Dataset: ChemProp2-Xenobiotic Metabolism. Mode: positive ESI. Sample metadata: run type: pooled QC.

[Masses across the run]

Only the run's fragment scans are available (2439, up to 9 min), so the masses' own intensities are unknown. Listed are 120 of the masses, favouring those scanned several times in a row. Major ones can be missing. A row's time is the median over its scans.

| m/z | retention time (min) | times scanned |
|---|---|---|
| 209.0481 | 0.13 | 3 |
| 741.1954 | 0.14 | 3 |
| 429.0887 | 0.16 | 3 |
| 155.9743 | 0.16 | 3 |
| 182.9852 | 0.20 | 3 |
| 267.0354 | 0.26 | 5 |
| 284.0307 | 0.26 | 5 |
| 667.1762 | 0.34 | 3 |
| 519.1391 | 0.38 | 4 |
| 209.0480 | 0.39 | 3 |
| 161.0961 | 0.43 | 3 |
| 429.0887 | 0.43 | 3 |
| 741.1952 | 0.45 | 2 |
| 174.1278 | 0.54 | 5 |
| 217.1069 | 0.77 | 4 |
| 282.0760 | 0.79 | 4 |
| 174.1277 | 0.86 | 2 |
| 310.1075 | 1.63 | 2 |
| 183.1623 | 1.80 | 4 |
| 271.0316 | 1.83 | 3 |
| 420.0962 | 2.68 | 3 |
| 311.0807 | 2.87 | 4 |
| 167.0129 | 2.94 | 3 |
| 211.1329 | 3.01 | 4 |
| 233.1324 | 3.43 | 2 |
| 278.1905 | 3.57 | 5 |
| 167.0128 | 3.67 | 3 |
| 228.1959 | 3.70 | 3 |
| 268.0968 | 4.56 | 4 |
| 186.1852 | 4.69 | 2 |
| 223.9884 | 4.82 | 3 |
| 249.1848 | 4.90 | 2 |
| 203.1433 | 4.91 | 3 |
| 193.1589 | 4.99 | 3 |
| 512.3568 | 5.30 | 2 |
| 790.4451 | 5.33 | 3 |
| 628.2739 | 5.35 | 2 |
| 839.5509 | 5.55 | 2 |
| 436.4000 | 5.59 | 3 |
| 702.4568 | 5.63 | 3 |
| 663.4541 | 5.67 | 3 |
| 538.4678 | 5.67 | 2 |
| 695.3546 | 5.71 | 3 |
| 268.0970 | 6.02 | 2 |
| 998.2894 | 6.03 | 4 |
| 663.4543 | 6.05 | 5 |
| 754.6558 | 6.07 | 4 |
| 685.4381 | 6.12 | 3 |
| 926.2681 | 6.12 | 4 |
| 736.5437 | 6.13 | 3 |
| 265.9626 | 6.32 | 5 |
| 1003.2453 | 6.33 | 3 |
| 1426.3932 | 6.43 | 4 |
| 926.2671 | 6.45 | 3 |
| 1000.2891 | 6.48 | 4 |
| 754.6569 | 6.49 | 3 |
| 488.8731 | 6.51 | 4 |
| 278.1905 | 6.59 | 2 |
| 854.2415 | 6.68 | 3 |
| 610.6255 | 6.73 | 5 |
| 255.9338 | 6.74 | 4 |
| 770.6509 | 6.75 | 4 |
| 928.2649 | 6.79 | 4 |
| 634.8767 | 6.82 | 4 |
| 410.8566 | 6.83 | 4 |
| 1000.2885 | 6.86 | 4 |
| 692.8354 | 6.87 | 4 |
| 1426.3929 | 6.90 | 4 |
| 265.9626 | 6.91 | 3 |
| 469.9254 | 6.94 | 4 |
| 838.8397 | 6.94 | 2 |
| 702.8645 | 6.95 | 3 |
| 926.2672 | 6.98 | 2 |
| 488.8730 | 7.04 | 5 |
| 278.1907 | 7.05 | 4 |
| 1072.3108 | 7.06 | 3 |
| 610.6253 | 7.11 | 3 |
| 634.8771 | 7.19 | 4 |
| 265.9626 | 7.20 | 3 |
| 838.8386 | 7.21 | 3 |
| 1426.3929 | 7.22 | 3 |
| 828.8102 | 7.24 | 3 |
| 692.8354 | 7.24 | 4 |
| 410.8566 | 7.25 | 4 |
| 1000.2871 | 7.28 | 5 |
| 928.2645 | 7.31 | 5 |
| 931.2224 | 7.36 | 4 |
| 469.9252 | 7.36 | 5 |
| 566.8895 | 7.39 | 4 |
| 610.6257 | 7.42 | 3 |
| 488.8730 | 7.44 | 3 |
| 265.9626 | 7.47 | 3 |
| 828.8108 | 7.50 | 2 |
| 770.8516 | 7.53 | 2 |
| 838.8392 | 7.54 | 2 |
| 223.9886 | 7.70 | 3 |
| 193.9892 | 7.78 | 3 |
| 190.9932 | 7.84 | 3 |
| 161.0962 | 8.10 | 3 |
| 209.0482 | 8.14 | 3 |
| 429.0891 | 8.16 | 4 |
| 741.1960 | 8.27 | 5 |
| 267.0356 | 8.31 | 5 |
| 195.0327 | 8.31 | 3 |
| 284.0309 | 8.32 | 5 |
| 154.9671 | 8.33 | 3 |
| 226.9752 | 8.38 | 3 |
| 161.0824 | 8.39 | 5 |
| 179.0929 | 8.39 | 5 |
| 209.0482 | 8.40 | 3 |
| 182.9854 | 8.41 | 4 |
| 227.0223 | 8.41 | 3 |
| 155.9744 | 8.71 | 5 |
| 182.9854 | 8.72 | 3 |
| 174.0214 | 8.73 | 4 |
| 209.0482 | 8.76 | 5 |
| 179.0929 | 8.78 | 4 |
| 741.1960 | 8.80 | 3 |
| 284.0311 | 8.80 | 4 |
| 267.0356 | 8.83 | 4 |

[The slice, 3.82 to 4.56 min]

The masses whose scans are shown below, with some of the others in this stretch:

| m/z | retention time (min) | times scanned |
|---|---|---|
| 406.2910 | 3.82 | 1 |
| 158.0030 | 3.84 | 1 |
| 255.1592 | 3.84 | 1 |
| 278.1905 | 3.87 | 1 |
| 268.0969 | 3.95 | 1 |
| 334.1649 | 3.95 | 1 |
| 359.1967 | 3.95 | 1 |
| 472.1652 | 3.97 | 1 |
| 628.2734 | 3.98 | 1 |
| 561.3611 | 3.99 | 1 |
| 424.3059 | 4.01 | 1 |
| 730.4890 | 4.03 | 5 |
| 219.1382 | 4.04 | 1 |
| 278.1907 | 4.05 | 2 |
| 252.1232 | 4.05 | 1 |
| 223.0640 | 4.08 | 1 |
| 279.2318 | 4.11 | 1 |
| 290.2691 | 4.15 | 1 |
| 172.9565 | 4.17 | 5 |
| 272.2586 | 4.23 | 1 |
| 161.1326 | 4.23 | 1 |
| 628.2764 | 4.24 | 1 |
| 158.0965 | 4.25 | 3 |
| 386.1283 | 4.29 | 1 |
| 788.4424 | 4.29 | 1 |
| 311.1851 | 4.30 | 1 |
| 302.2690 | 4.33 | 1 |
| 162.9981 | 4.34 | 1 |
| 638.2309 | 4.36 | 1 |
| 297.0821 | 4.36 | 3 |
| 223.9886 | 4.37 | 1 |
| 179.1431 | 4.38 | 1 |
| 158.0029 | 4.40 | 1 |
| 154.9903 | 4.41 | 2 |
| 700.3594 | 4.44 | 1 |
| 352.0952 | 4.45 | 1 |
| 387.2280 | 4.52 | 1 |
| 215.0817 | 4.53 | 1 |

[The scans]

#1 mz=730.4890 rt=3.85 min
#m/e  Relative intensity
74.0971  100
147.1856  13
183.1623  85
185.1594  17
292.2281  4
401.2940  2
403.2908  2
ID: Small ions: 74.0971 C4H12N+. Candidate ion formulas, none certain: C42H68NO9+, score 0.51. Top candidate: [M+H]+ of C42H67NO9. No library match.

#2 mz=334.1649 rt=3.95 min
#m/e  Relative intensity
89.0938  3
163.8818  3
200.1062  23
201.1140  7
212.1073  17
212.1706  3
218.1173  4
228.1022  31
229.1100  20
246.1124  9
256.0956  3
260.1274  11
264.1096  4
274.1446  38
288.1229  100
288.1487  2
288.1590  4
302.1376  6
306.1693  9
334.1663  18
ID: C18H24NO5+; most likely C18H23NO5 as [M+H]+. No structure assigned.
Fragment ions: 334.1663: precursor; 288.1229: C16H18NO4+ (C2H6O lost); 274.1446: C16H20NO3+ (C2H4O2 lost); 246.1124: C14H16NO3+ (C4H8O2 lost); 229.1100: C14H15NO2+•; 228.1022: C14H14NO2+ (C4H10O3 lost); 218.1173: C13H16NO2+ (C5H8O3 lost); 212.1073: C14H14NO+ (C4H10O4 lost)

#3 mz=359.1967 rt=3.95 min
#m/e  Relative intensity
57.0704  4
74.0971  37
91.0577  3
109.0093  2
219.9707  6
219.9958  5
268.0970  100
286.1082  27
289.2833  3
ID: Small ions: 74.0971 C4H12N+. Candidate ion formulas, none certain: C20H27N2O4+, score 0.24. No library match.

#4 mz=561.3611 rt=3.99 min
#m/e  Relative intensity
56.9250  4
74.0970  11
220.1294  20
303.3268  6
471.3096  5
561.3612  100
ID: Tentatively deferoxamine, CC(=O)N(O)CCCCCNC(=O)CCC(=O)N(O)CCCCCNC(=O)CCC(=O)N(O)CCCCCN or a related isomer (C25H48N6O8, [M+H]+).
Ranked candidates for C25H48N6O8 [M+H]+: deferoxamine, CC(=O)N(O)CCCCCNC(=O)CCC(=O)N(O)CCCCCNC(=O)CCC(=O)N(O)CCCCCN, p=48%; none of these, p=52%
Fragment ions: 561.3612: precursor; 220.1294: C8H18N3O4+; 74.0970: C4H12N+

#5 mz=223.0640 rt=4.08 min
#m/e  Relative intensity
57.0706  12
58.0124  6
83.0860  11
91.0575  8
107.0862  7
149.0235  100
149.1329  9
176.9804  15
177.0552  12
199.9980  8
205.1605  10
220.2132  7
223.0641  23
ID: Small ions: 107.0862 C8H11+, 83.0860 C6H11+, 57.0706 C4H9+. No confident formula. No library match.

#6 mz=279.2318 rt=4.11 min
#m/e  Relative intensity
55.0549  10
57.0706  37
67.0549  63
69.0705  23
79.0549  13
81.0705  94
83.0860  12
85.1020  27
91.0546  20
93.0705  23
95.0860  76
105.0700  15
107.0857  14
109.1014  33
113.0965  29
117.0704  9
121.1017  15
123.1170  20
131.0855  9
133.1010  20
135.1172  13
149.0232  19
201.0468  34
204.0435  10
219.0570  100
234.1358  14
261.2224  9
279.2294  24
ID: Ion formula C18H31O2+; adduct and structure open.
Fragment ions: 279.2294: precursor; 261.2224: C18H29O+ (H2O lost); 135.1172: C10H15+ (C8H16O2 lost); 133.1010: C10H13+ (C8H18O2 lost); 131.0855: C10H11+; 123.1170: C9H15+ (C9H16O2 lost); 121.1017: C9H13+ (C9H18O2 lost); 117.0704: C9H9+; 113.0965: C7H13O+ (C11H18O lost); 109.1014: C8H13+ (C10H18O2 lost); 107.0857: C8H11+ (C10H20O2 lost); 105.0700: C8H9+ (C10H22O2 lost); 95.0860: C7H11+ (C11H20O2 lost); 93.0705: C7H9+ (C11H22O2 lost); 91.0546: C7H7+ (C11H24O2 lost); 85.1020: C6H13+ (C12H18O2 lost); 83.0860: C6H11+ (C12H20O2 lost); 81.0705: C6H9+ (C12H22O2 lost); 79.0549: C6H7+; 69.0705: C5H9+; 67.0549: C5H7+; 57.0706: C4H9+; 55.0549: C4H7+

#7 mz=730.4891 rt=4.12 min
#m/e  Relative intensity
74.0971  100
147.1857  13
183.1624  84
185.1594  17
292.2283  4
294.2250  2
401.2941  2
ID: Small ions: 74.0971 C4H12N+. Candidate ion formulas, none certain: C42H68NO9+, score 0.46. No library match.

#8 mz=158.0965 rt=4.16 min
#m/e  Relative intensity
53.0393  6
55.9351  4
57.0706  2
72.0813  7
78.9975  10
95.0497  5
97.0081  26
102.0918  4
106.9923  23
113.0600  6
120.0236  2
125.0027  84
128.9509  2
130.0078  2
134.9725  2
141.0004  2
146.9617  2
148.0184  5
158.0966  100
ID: Small ions: 53.0393 C4H5+. No confident formula. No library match.

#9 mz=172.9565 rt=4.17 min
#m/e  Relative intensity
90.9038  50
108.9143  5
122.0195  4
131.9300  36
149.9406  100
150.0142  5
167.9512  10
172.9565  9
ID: Reads as inorganic or metal-containing ion.

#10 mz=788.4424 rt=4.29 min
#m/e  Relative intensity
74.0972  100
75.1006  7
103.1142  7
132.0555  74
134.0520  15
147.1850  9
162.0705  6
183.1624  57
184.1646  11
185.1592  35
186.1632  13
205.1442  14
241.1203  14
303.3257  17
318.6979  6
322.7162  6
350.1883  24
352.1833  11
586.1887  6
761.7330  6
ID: Small ions: 132.0555 C7H6N3+, 74.0972 C4H12N+. No confident formula. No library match.

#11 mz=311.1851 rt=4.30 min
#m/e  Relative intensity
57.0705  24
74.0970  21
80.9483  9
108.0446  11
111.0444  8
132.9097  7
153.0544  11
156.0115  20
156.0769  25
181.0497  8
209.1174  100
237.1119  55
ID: C17H27O5+; most likely C17H26O5 as [M+H]+. No structure assigned. A better scan would help confirm this.
Fragment ions: 237.1119: C13H17O4+ (C4H10O lost); 209.1174: C12H17O3+ (C5H10O2 lost); 181.0497: C9H9O4+ (C8H18O lost); 153.0544: C8H9O3+ (C9H18O2 lost); 111.0444: C6H7O2+; 57.0705: C4H9+

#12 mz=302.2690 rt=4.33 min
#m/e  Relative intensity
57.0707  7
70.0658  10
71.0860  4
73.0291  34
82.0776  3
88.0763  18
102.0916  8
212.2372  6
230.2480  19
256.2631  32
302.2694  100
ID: C17H36NO3+; most likely C17H35NO3 as [M+H]+. No structure assigned.
Fragment ions: 302.2694: precursor; 230.2480: C14H32NO+ (C3H4O2 lost); 212.2372: C14H30N+ (C3H6O3 lost); 102.0916: C5H12NO+; 88.0763: C4H10NO+; 73.0291: C3H5O2+; 71.0860: C5H11+; 70.0658: C4H8N+; 57.0707: C4H9+

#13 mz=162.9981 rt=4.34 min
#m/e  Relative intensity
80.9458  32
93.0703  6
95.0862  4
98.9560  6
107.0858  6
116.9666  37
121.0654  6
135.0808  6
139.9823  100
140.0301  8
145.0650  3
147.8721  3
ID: Reads as inorganic or metal-containing ion.

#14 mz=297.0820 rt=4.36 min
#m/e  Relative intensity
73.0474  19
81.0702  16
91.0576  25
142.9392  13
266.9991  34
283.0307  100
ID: Reads as iron adduct ion (FeC10H25O4S+).

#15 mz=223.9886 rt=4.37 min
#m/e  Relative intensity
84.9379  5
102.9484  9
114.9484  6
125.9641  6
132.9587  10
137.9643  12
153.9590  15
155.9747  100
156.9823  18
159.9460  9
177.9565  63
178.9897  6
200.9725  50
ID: Reads as inorganic or metal-containing ion.

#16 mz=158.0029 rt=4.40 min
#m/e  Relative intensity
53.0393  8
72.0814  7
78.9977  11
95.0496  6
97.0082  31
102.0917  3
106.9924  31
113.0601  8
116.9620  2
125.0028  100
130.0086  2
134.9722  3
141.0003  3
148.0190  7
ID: Small ions: 53.0393 C4H5+. No confident formula. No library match.

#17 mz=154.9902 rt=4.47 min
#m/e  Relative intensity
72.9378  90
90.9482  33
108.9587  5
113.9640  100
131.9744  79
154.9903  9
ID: Reads as inorganic or metal-containing ion.

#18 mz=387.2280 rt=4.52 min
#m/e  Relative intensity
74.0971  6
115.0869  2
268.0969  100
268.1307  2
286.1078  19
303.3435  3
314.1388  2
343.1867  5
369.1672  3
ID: Small ions: 74.0971 C4H12N+. Candidate ion formulas, none certain: C22H31N2O4+, score 0.11. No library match.

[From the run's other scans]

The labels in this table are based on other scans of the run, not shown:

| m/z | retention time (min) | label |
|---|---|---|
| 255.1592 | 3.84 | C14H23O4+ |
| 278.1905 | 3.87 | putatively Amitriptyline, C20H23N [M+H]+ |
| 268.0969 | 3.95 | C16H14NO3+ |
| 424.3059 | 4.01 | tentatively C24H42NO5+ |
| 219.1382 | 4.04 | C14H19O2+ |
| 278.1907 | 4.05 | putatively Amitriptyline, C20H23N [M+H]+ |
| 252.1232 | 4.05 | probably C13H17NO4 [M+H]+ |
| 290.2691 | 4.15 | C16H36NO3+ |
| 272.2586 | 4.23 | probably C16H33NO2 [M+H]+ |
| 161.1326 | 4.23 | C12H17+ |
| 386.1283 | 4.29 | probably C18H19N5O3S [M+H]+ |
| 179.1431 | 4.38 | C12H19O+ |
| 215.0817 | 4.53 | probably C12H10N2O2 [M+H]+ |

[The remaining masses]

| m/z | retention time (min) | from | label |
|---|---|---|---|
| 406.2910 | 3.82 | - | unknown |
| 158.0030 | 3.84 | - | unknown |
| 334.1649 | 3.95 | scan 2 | probably C18H23NO5 [M+H]+ |
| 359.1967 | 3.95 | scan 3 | unknown |
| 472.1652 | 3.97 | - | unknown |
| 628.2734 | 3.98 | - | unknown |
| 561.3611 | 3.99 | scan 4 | tentatively deferoxamine or an isomer, C25H48N6O8 [M+H]+ |
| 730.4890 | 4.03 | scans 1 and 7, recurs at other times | unknown (perhaps background, or a peak's tail) |
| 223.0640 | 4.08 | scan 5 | unknown |
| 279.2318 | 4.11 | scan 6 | C18H31O2+ |
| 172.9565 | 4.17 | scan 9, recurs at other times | probably an inorganic or metal-containing ion (perhaps background, or a peak's tail) |
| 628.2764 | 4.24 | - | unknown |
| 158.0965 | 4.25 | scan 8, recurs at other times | unknown (perhaps background, or a peak's tail) |
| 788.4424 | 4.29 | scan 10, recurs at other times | unknown (perhaps background, or a peak's tail) |
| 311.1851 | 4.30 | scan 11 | probably C17H26O5 [M+H]+ |
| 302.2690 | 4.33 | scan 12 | probably C17H35NO3 [M+H]+ |
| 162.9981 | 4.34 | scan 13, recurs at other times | probably an inorganic or metal-containing ion (perhaps background, or a peak's tail) |
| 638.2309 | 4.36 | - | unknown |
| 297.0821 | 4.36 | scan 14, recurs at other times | probably an iron adduct ion (perhaps background, or a peak's tail) |
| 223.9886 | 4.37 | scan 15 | probably an inorganic or metal-containing ion |
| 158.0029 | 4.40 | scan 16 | unknown |
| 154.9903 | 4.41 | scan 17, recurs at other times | probably an inorganic or metal-containing ion (perhaps background, or a peak's tail) |
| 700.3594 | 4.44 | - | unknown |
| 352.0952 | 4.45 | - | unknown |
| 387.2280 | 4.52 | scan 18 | unknown |